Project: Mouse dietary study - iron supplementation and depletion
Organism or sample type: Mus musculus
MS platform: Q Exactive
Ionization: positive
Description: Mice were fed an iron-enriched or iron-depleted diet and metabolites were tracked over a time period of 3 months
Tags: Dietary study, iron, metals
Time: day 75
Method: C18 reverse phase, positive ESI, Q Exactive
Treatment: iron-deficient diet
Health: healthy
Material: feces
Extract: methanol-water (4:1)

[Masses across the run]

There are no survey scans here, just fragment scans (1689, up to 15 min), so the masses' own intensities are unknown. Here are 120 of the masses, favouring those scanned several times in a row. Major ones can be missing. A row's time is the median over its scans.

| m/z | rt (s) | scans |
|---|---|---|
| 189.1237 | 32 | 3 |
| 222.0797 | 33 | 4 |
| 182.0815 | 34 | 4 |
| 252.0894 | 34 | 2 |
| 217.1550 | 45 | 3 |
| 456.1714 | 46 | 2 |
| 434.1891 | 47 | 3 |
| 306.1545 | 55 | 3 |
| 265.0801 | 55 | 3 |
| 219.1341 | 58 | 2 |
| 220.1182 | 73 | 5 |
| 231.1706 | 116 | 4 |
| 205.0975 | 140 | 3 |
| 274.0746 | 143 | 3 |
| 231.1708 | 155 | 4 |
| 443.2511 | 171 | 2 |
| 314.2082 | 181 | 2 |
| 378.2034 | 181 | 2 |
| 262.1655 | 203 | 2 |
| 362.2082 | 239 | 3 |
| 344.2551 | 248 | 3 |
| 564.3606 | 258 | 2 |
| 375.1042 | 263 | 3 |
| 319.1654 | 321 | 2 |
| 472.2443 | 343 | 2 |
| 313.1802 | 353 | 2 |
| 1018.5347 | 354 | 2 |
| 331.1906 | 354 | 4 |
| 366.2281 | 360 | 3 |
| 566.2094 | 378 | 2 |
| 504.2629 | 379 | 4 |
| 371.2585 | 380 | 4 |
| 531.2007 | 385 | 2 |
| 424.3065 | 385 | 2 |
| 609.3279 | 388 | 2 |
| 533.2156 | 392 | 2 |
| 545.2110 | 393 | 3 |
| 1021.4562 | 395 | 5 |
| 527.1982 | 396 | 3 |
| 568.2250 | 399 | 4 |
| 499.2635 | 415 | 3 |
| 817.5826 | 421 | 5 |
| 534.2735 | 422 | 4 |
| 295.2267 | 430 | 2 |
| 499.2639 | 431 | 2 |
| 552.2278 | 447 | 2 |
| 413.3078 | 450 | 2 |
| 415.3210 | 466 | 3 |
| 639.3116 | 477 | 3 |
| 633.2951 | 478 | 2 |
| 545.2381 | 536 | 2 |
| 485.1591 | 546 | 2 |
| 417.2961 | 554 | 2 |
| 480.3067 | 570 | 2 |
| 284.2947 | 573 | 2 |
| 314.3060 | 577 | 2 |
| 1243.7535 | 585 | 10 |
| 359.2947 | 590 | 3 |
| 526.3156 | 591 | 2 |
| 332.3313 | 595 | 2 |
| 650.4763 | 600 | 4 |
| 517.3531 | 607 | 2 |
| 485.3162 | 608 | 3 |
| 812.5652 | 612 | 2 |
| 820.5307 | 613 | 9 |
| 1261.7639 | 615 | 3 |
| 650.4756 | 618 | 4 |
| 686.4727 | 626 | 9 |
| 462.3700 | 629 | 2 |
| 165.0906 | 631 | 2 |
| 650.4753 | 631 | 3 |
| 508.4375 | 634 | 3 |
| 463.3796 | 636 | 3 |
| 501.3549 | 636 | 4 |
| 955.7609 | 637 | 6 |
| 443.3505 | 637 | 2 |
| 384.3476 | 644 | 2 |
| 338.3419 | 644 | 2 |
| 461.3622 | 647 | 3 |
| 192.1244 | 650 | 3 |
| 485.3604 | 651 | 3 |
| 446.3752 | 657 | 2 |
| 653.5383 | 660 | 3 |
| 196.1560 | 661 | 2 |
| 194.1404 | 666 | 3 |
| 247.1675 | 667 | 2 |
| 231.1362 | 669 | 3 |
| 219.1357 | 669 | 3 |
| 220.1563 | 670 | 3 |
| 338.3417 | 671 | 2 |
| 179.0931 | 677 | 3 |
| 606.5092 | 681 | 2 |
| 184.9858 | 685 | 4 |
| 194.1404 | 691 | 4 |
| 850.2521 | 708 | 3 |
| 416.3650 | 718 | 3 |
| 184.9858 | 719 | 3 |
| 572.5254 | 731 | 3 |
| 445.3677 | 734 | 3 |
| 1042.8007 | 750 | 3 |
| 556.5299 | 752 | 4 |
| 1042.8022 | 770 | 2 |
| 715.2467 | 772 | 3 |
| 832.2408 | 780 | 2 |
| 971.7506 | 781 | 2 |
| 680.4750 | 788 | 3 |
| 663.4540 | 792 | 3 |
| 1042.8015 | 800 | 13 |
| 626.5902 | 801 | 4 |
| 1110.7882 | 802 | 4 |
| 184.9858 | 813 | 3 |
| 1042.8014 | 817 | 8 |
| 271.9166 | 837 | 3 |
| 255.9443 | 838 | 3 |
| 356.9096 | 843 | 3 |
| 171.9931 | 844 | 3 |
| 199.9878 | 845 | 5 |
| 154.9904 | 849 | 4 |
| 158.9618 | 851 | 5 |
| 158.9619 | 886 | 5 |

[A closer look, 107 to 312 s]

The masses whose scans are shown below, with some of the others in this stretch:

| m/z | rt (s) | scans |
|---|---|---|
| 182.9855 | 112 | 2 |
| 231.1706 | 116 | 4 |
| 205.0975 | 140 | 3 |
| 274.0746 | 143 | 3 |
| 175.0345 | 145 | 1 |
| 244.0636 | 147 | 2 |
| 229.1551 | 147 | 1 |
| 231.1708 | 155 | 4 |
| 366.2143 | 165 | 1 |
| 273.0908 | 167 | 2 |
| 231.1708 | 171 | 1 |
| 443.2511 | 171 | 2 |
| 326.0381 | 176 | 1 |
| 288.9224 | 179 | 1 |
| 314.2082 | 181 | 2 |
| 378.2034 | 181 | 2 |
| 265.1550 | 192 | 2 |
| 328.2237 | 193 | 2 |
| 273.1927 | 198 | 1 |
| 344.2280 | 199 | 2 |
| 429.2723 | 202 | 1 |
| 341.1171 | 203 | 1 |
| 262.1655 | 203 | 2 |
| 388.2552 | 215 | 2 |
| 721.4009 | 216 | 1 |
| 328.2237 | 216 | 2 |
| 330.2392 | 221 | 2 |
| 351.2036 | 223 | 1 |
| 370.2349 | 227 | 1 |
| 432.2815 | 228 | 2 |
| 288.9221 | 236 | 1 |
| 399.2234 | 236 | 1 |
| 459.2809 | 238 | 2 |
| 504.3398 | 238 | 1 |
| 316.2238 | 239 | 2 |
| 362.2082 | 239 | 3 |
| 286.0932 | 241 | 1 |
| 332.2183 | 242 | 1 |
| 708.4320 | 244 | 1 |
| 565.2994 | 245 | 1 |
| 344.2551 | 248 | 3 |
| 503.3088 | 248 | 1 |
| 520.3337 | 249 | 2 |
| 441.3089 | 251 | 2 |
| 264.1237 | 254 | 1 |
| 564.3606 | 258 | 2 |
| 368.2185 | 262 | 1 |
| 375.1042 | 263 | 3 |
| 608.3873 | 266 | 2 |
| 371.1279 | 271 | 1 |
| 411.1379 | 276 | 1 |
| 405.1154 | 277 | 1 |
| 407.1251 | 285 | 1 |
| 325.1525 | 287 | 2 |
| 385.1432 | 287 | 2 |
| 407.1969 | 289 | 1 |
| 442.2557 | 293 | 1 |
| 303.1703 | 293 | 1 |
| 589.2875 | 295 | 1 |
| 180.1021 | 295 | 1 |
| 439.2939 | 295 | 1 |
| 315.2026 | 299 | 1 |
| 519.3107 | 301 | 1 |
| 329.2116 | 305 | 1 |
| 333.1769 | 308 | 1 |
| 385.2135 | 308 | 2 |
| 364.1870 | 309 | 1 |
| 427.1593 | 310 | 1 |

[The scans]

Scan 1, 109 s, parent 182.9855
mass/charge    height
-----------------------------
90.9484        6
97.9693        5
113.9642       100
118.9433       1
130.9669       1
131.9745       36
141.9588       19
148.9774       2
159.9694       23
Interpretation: Reads as inorganic or metal-containing ion. Estimated probability 0.80.

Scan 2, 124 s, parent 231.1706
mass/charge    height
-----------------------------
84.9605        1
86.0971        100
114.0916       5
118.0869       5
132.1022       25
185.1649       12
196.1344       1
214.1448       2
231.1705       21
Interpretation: Tentatively H-Ile-Val-OH, CCC(C)C(N)C(=O)NC(C(=O)O)C(C)C or a related isomer (C11H22N2O3, [M+H]+). Estimated probability 0.50. Class: Carboxylic acids and derivatives.
Peak assignments:
- 86.0971 = C5H12N+
- 114.0916 = C6H12NO+
- 118.0869 = C5H12NO2+
- 132.1022 = C6H14NO2+ loss of C5H9NO
- 185.1649 = C10H21N2O+ loss of CH2O2
- 231.1705 = precursor

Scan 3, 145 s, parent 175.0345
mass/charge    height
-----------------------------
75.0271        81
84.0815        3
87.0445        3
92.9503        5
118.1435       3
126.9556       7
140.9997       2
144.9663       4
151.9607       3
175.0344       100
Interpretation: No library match. Ranked ion formulas (unconfirmed): C8H12ClS+ 0.09.

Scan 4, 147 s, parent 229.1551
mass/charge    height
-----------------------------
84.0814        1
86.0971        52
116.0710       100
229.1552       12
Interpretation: Tentatively H-Ile-Pro-OH, CCC(C)C(N)C(=O)N1CCCC1C(=O)O or a related isomer (C11H20N2O3, [M+H]+). Estimated probability 0.51. Class: Carboxylic acids and derivatives.
Peak assignments:
- 86.0971 = C5H12N+
- 116.0710 = C5H10NO2+
- 229.1552 = precursor
Candidates for C11H20N2O3 [M+H]+, with the chance of each:
- H-Ile-Pro-OH, CCC(C)C(N)C(=O)N1CCCC1C(=O)O 0.18
- Leucylproline, CC(C)CC(N)C(=O)N1CCCC1C(=O)O 0.14
- something else 0.68

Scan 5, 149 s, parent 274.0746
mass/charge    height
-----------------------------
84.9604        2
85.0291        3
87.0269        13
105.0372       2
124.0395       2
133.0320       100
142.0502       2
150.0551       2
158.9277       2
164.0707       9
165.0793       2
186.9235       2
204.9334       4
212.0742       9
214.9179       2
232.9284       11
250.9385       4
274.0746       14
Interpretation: Best ion formula, uncertain: C11H16NO5S+. Estimated probability 0.77. Class: Carboxylic acids and derivatives.
Peak assignments:
- 87.0269 = C4H7S+
- 133.0320 = C5H9O2S+
- 164.0707 = C9H10NO2+
- 212.0742 = C10H14NO2S+ loss of CH2O3
- 274.0746 = precursor

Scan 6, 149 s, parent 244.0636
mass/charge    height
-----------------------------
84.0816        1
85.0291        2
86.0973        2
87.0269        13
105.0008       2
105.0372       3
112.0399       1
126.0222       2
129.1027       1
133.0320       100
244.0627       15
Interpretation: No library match. Ranked ion formulas (unconfirmed): C10H14NO4S+ 0.83. If right, neutral C10H13NO4S, [M+H]+. If C10H14NO4S+: fragment formulas: 133.0320 C5H9O2S+, 87.0269 C4H7S+.

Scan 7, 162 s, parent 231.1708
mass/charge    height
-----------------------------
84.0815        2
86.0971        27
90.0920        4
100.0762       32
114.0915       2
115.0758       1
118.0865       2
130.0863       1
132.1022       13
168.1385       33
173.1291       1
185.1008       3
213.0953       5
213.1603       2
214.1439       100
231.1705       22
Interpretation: Tentatively 2-(5-aminopentanoylamino)-4-methylpentanoic acid, CC(C)CC(NC(=O)CCCCN)C(=O)O or a related isomer (C11H22N2O3, [M+H]+). Estimated probability 0.64. Class: Carboxylic acids and derivatives.
Peak assignments:
- 86.0971 = C5H12N+
- 100.0762 = C5H10NO+
- 132.1022 = C6H14NO2+ loss of C5H9NO
- 168.1385 = C10H18NO+ loss of CH5NO2
- 214.1439 = C11H20NO3+ loss of NH3
- 231.1705 = precursor

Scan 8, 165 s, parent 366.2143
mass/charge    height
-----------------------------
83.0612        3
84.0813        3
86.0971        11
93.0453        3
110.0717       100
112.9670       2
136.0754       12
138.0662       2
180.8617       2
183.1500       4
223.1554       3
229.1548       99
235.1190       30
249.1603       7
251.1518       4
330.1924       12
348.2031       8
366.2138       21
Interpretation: Likely formula C17H27N5O4 ([M+H]+, ion C17H28N5O4+). Estimated probability 1.00.
Peak assignments:
- 86.0971 = C5H12N+
- 110.0717 = C5H8N3+
- 136.0754 = C8H10NO+
- 183.1500 = C10H19N2O+
- 229.1548 = C11H21N2O3+
- 235.1190 = C11H15N4O2+
- 249.1603 = C14H21N2O2+
- 330.1924 = C17H24N5O2+ loss of 2 H2O
- 348.2031 = C17H26N5O3+ loss of H2O
- 366.2138 = precursor
Candidates for C17H27N5O4 [M+H]+, with the chance of each:
- CC(C)CC(NC(=O)C1CCCN1C(=O)C(N)Cc1cnc[nH]1)C(=O)O 0.29
- CCC(C)C(NC(=O)C1CCCN1C(=O)C(N)Cc1cnc[nH]1)C(=O)O 0.21
- something else 0.50

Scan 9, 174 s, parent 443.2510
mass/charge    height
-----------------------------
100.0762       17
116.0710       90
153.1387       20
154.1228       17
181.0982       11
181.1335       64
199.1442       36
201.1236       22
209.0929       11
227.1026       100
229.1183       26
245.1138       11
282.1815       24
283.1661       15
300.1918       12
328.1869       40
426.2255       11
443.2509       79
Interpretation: Likely formula C20H34N4O7 ([M+H]+, ion C20H35N4O7+). Estimated probability 0.82. Class: Carboxylic acids and derivatives.
Peak assignments:
- 100.0762 = C5H10NO+
- 116.0710 = C5H10NO2+
- 153.1387 = C9H17N2+
- 154.1228 = C9H16NO+
- 181.0982 = C9H13N2O2+
- 181.1335 = C10H17N2O+
- 199.1442 = C10H19N2O2+
- 201.1236 = C9H17N2O3+
- 209.0929 = C10H13N2O3+
- 227.1026 = C10H15N2O4+
- 229.1183 = C10H17N2O4+
- 245.1138 = C10H17N2O5+
- 282.1815 = C14H24N3O3+
- 283.1661 = C14H23N2O4+
- 300.1918 = C14H26N3O4+
- 328.1869 = C15H26N3O5+
- 426.2255 = C20H32N3O7+ loss of NH3
- 443.2509 = precursor

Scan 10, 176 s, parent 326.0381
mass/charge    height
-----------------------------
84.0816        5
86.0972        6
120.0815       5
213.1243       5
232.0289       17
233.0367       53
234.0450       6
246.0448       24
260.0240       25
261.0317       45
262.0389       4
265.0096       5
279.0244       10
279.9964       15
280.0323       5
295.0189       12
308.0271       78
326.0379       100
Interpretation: Likely Urothion, CSc1c(C(O)CO)sc2nc3nc(N)[nH]c(=O)c3nc12 (C11H11N5O3S2, [M+H]+). Estimated probability 0.76. Class: Pteridines and derivatives.
Peak assignments:
- 120.0815 = C8H10N+
- 232.0289 = C9H6N5OS+ loss of C2H6O2S
- 233.0367 = C9H7N5OS+•
- 234.0450 = C9H8N5OS+ loss of C2H4O2S
- 246.0448 = C10H8N5OS+ loss of CH4O2S
- 260.0240 = C10H6N5O2S+
- 261.0317 = C10H7N5O2S+•
- 262.0389 = C10H8N5O2S+ loss of CH4OS
- 279.0244 = C10H9N5OS2+•
- 279.9964 = C9H6N5O2S2+ loss of C2H6O
- 280.0323 = C10H10N5OS2+ loss of CH2O2
- 295.0189 = C10H9N5O2S2+•
- 308.0271 = C11H10N5O2S2+ loss of H2O
- 326.0379 = precursor
Candidates for C11H11N5O3S2 [M+H]+, with the chance of each:
- Urothion, CSc1c(C(O)CO)sc2nc3nc(N)[nH]c(=O)c3nc12 0.76
- something else 0.24

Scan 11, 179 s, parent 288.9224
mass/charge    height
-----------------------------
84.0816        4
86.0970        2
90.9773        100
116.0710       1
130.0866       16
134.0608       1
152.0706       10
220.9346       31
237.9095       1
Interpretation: Reads as inorganic or metal-containing ion. A better scan would help confirm this. Estimated probability 0.78.

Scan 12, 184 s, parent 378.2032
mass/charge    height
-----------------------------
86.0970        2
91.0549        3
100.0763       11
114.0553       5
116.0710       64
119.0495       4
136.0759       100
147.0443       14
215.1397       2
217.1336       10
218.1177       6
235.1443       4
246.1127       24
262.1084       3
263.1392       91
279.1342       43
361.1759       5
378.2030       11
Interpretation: Tentatively Val-Tyr-Pro, CC(C)C(N)C(=O)NC(Cc1ccc(O)cc1)C(=O)N1CCCC1C(=O)O or a related isomer (C19H27N3O5, [M+H]+). Estimated probability 0.52. Class: Carboxylic acids and derivatives.
Peak assignments:
- 100.0763 = C5H10NO+
- 114.0553 = C5H8NO2+
- 116.0710 = C5H10NO2+
- 119.0495 = C8H7O+
- 136.0759 = C8H10NO+
- 147.0443 = C9H7O2+
- 217.1336 = C13H17N2O+
- 218.1177 = C13H16NO2+
- 246.1127 = C14H16NO3+
- 263.1392 = C14H19N2O3+
- 279.1342 = C14H19N2O4+ loss of C5H9NO
- 361.1759 = C19H25N2O5+ loss of NH3
- 378.2030 = precursor
Candidates for C19H27N3O5 [M+H]+, with the chance of each:
- Val-Tyr-Pro, CC(C)C(N)C(=O)NC(Cc1ccc(O)cc1)C(=O)N1CCCC1C(=O)O 0.13
- NCCCCC(=O)NC(Cc1ccc(O)cc1)C(=O)N1CCCC1C(=O)O (in silico) 0.11
- Tyr-Val-Pro, CC(C)C(NC(=O)C(N)Cc1ccc(O)cc1)C(=O)N1CCCC1C(=O)O 0.07
- something else 0.69

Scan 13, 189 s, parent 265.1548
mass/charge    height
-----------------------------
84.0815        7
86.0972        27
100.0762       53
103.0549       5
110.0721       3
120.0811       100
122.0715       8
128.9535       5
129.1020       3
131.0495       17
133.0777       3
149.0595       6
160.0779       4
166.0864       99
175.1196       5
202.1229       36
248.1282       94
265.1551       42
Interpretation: [M+H]+ of C14H20N2O3; best candidate, uncertain: 2-(5-aminopentanoylamino)-3-phenylpropanoic acid, NCCCCC(=O)NC(Cc1ccccc1)C(=O)O. Estimated probability 0.59. Class: Carboxylic acids and derivatives.
Peak assignments:
- 84.0815 = C5H10N+
- 86.0972 = C5H12N+
- 100.0762 = C5H10NO+
- 103.0549 = C8H7+
- 120.0811 = C8H10N+
- 131.0495 = C9H7O+
- 149.0595 = C9H9O2+
- 166.0864 = C9H12NO2+ loss of C5H9NO
- 202.1229 = C13H16NO+ loss of CH5NO2
- 248.1282 = C14H18NO3+ loss of NH3
- 265.1551 = precursor
Candidates for C14H20N2O3 [M+H]+, with the chance of each:
- 2-(5-aminopentanoylamino)-3-phenylpropanoic acid, NCCCCC(=O)NC(Cc1ccccc1)C(=O)O 0.59
- something else 0.41

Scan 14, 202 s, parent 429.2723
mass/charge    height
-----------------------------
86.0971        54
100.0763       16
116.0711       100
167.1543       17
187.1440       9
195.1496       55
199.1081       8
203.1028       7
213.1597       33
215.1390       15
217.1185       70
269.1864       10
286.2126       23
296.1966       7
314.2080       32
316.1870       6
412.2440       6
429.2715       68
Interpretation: Likely formula C20H36N4O6 ([M+H]+, ion C20H37N4O6+). Estimated probability 0.85.
Peak assignments:
- 86.0971 = C5H12N+
- 100.0763 = C5H10NO+
- 116.0711 = C5H10NO2+
- 167.1543 = C10H19N2+
- 187.1440 = C9H19N2O2+
- 195.1496 = C11H19N2O+
- 199.1081 = C9H15N2O3+
- 203.1028 = C8H15N2O4+
- 213.1597 = C11H21N2O2+
- 215.1390 = C10H19N2O3+
- 217.1185 = C9H17N2O4+
- 269.1864 = C14H25N2O3+
- 286.2126 = C14H28N3O3+
- 296.1966 = C15H26N3O3+
- 314.2080 = C15H28N3O4+
- 316.1870 = C14H26N3O5+
- 412.2440 = C20H34N3O6+ loss of NH3
- 429.2715 = precursor

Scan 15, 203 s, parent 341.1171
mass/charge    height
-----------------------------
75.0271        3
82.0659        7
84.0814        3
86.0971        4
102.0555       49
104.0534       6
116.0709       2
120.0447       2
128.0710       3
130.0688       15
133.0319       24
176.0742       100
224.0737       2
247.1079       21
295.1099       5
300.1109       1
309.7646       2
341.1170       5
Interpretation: Best ion formula, uncertain: C15H21N2O5S+. Estimated probability 0.60.
Peak assignments:
- 82.0659 = C5H8N+
- 86.0971 = C5H12N+
- 102.0555 = C4H8NO2+
- 104.0534 = C4H10NS+
- 130.0688 = C6H12NS+
- 133.0319 = C5H9O2S+
- 176.0742 = C7H14NO2S+
- 247.1079 = C13H15N2O3+ loss of C2H6O2S
- 341.1170 = precursor

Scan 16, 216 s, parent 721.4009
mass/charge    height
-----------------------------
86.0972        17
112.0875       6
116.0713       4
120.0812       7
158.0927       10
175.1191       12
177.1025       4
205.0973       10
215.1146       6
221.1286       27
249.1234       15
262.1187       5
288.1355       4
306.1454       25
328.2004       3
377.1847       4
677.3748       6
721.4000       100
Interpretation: Best ion formula, uncertain: C32H53N10O9+. Estimated probability 0.58.
Peak assignments:
- 86.0972 = C5H12N+
- 112.0875 = C5H10N3+
- 116.0713 = C5H10NO2+
- 120.0812 = C8H10N+
- 158.0927 = C6H12N3O2+
- 175.1191 = C6H15N4O2+
- 177.1025 = C10H13N2O+
- 205.0973 = C11H13N2O2+
- 215.1146 = C8H15N4O3+
- 221.1286 = C12H17N2O2+
- 249.1234 = C13H17N2O3+
- 262.1187 = C13H16N3O3+
- 288.1355 = C15H18N3O3+
- 306.1454 = C15H20N3O4+
- 328.2004 = C15H22N9+
- 677.3748 = C30H49N10O8+ loss of C2H4O
- 721.4000 = precursor
Candidates for C32H52N10O9 [M+H]+, with the chance of each:
- CC(C)CC(NC(=O)C(C)NC(=O)CNC(=O)C(Cc1ccccc1)NC(=O)C(N)C(C)O)C(=O)NCC(=O)NC(CCCN=C(N)N)C(=O)O (in silico) 0.15
- something else 0.85

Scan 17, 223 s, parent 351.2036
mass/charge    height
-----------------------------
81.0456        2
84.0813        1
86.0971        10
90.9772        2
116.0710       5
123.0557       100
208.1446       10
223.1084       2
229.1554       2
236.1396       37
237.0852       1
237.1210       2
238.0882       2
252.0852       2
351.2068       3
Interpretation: Likely formula C17H26N4O4 ([M+H]+, ion C17H27N4O4+). Estimated probability 0.79. Class: Carboxylic acids and derivatives.
Peak assignments:
- 86.0971 = C5H12N+
- 116.0710 = C5H10NO2+
- 123.0557 = C6H7N2O+
- 208.1446 = C11H18N3O+
- 236.1396 = C12H18N3O2+
- 351.2068 = precursor

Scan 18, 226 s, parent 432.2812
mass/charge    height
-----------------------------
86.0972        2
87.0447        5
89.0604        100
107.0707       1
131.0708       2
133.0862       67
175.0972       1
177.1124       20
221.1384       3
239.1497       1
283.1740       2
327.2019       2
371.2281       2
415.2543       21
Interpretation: Likely Nonaethylene glycol, OCCOCCOCCOCCOCCOCCOCCOCCOCCO (C18H38O10, [M+NH4]+). Estimated probability 0.88. Class: Organooxygen compounds.
Peak assignments:
- 87.0447 = C4H7O2+
- 89.0604 = C4H9O2+ from *CCOCCO
- 133.0862 = C6H13O3+ from *CCOCCOCCO
- 177.1124 = C8H17O4+ from *CCOCCOCCOCCO
- 415.2543 = C18H39O10+ loss of NH3
Candidates for C18H38O10 [M+NH4]+, with the chance of each:
- Nonaethylene glycol, OCCOCCOCCOCCOCCOCCOCCOCCOCCO 0.88
- something else 0.12

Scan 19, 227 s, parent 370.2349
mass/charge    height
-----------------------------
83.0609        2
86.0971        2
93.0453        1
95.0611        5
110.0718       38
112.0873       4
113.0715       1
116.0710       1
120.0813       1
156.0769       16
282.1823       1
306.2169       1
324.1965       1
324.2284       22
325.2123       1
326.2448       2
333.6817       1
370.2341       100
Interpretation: Best ion formula, uncertain: C18H32N3O5+. Estimated probability 0.84. Class: Carboxylic acids and derivatives.
Peak assignments:
- 83.0609 = C4H7N2+
- 86.0971 = C5H12N+
- 95.0611 = C5H7N2+
- 110.0718 = C5H8N3+
- 112.0873 = C5H10N3+
- 156.0769 = C6H10N3O2+
- 324.2284 = C17H30N3O3+ loss of CH2O2
- 326.2448 = C17H32N3O3+ loss of CO2
- 370.2341 = precursor

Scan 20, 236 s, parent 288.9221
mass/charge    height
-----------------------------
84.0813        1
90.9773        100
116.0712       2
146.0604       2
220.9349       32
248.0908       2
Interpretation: Reads as inorganic or metal-containing ion. Estimated probability 0.65.

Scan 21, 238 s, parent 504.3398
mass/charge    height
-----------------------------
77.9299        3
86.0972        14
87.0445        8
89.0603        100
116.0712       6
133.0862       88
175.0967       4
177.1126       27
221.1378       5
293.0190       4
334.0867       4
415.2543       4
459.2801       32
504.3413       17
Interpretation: [M+NH4]+ of C22H46O11; best candidate, uncertain: CCOCCOCCOCCOCCOCCOCCOCCOCCOCCOCCO. Estimated probability 0.63. Class: Organooxygen compounds.
Peak assignments:
- 87.0445 = C4H7O2+
- 89.0603 = C4H9O2+
- 133.0862 = C6H13O3+
- 177.1126 = C8H17O4+
- 415.2543 = C18H39O10+ loss of C4H11NO
- 459.2801 = C20H43O11+ loss of C2H7N
- 504.3413 = precursor
Candidates for C22H46O11 [M+NH4]+, with the chance of each:
- CCOCCOCCOCCOCCOCCOCCOCCOCCOCCOCCO 0.63
- OCCOCCOCCOCCOCCCCOCCOCCOCCOCCOCCO 0.03
- something else 0.34

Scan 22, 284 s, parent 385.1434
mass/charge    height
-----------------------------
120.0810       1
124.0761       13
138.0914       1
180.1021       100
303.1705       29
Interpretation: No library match. Ranked ion formulas (unconfirmed): C17H25N2O6S+ 0.64. If right, neutral C17H24N2O6S, [M+H]+. If C17H25N2O6S+: fragments: 303.1705 C17H23N2O3+, 180.1021 C10H14NO2+, 124.0761 C7H10NO+.

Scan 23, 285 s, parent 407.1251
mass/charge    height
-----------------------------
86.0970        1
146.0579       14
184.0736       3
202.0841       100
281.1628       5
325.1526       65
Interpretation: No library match. Ranked ion formulas (unconfirmed): C17H24N2NaO6S+ 0.37.

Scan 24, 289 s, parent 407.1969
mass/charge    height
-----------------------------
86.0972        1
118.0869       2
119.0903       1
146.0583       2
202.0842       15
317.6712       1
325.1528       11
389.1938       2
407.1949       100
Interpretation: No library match. No confident formula. Low-mass fragments fit 118.0869 C5H12NO2+, 86.0972 C5H12N+.

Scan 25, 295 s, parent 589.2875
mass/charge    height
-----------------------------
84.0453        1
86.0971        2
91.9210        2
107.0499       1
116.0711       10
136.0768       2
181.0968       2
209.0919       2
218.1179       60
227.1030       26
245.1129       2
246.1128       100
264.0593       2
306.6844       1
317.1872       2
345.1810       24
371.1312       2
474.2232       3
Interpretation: Best ion formula, uncertain: C29H41N4O9+. Estimated probability 0.69.
Peak assignments:
- 116.0711 = C5H10NO2+
- 218.1179 = C13H16NO2+
- 227.1030 = C10H15N2O4+
- 246.1128 = C14H16NO3+
- 345.1810 = C19H25N2O4+

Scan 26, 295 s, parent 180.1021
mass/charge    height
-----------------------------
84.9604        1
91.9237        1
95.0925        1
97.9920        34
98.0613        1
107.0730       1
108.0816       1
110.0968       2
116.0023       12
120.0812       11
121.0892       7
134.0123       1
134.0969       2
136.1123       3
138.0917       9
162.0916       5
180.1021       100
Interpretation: Best ion formula, uncertain: C10H14NO2+.

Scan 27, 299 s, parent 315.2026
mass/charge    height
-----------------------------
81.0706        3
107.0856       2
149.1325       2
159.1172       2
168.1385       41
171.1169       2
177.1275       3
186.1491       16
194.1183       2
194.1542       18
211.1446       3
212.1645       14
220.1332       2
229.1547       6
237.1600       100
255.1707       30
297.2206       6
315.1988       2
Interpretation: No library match. Ranked ion formulas (unconfirmed): C14H27N4O4+ 0.39. Low-mass fragments fit 168.1385 C10H18NO+.

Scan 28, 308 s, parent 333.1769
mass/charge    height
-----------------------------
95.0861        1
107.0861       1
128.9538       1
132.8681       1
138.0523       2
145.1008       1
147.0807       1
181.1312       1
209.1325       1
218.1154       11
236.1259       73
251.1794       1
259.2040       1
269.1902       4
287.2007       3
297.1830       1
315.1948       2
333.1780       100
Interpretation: Best ion formula, uncertain: C16H26N2NaO4+. Estimated probability 0.66.
Peak assignments:
- 218.1154 = C11H17NNaO2+
- 236.1259 = C11H19NNaO3+ loss of C5H7NO
- 333.1780 = precursor

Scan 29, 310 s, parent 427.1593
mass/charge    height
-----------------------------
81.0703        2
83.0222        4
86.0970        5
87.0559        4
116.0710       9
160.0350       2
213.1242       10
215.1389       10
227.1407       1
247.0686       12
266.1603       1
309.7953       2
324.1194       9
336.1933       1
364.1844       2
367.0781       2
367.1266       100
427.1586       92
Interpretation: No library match. No confident formula. Low-mass fragments fit 116.0710 C5H10NO2+, 86.0970 C5H12N+.

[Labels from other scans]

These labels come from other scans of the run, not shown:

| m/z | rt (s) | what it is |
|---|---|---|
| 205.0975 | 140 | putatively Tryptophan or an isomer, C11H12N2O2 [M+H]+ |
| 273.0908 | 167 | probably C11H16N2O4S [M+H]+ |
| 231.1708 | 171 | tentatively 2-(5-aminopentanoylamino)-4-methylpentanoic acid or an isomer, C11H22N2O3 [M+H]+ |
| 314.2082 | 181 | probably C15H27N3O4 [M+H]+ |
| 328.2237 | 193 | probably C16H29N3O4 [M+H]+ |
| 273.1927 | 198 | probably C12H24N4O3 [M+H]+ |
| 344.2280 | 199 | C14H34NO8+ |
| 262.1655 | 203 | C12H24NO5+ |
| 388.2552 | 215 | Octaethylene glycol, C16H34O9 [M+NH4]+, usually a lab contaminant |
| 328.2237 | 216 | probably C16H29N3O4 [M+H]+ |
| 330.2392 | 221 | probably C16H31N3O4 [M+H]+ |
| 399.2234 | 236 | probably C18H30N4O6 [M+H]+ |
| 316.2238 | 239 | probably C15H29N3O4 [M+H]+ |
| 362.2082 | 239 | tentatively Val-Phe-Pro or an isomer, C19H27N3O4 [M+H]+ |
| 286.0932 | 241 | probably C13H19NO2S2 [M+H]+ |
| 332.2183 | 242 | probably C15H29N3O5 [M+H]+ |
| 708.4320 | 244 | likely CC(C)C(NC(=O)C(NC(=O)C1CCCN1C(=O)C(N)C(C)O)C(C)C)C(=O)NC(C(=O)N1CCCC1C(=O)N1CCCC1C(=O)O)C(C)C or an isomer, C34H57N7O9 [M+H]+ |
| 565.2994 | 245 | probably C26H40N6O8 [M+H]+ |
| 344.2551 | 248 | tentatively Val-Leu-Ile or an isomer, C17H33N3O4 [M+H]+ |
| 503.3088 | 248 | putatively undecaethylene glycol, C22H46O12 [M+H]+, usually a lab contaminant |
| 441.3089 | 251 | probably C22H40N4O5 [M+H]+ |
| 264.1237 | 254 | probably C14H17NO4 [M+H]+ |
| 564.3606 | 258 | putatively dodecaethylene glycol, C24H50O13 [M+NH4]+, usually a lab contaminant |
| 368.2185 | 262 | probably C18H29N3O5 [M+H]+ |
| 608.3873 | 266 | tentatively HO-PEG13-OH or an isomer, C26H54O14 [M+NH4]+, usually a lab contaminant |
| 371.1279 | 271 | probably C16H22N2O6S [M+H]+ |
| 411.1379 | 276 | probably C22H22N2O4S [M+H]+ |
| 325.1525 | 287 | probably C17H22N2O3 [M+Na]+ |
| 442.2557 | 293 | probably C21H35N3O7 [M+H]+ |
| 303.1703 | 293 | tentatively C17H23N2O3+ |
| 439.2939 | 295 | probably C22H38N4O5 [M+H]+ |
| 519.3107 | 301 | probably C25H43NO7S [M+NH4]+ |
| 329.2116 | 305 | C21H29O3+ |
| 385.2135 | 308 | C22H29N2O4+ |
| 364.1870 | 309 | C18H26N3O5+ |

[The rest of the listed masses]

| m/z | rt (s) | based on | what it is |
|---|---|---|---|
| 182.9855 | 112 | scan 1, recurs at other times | probably an inorganic or metal-containing ion (perhaps background, or a peak's tail) |
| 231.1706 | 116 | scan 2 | tentatively H-Ile-Val-OH or an isomer, C11H22N2O3 [M+H]+ |
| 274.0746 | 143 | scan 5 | tentatively C11H16NO5S+ |
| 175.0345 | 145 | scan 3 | no label |
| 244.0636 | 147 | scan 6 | no label |
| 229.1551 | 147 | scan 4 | tentatively H-Ile-Pro-OH or an isomer, C11H20N2O3 [M+H]+ |
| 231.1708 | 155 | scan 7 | tentatively 2-(5-aminopentanoylamino)-4-methylpentanoic acid or an isomer, C11H22N2O3 [M+H]+ |
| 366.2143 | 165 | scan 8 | probably C17H27N5O4 [M+H]+ |
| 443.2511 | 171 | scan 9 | probably C20H34N4O7 [M+H]+ |
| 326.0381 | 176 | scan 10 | likely Urothion, C11H11N5O3S2 [M+H]+ |
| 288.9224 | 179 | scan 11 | probably an inorganic or metal-containing ion |
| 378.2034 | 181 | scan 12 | tentatively Val-Tyr-Pro or an isomer, C19H27N3O5 [M+H]+ |
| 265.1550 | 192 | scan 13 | tentatively 2-(5-aminopentanoylamino)-3-phenylpropanoic acid, C14H20N2O3 [M+H]+ |
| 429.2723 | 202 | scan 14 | probably C20H36N4O6 [M+H]+ |
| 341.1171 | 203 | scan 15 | tentatively C15H21N2O5S+ |
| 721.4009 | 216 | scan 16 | tentatively C32H53N10O9+ |
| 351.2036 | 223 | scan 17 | probably C17H26N4O4 [M+H]+ |
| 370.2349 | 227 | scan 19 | tentatively C18H32N3O5+ |
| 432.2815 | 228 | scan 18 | likely Nonaethylene glycol, C18H38O10 [M+NH4]+, usually a lab contaminant |
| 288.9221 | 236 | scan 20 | probably an inorganic or metal-containing ion |
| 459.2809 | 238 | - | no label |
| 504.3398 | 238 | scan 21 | tentatively CCOCCOCCOCCOCCOCCOCCOCCOCCOCCOCCO, C22H46O11 [M+NH4]+, usually a lab contaminant |
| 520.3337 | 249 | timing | probably [M+NH4]+ of the molecule that gives 503.3088 (putatively undecaethylene glycol), usually a lab contaminant |
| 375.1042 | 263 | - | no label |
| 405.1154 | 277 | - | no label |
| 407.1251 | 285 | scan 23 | no label |
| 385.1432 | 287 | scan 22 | no label |
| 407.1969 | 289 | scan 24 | no label |
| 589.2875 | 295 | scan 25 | tentatively C29H41N4O9+ |
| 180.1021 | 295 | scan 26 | tentatively C10H14NO2+ |
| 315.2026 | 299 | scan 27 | no label |
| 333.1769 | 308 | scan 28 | tentatively C16H26N2NaO4+ |
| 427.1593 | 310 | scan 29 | no label |

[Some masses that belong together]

- At 248 s, 2 masses probably come from one molecule, putatively undecaethylene glycol (C22H46O12), usually a lab contaminant: 503.3088 [M+H]+ and 520.3337 [M+NH4]+.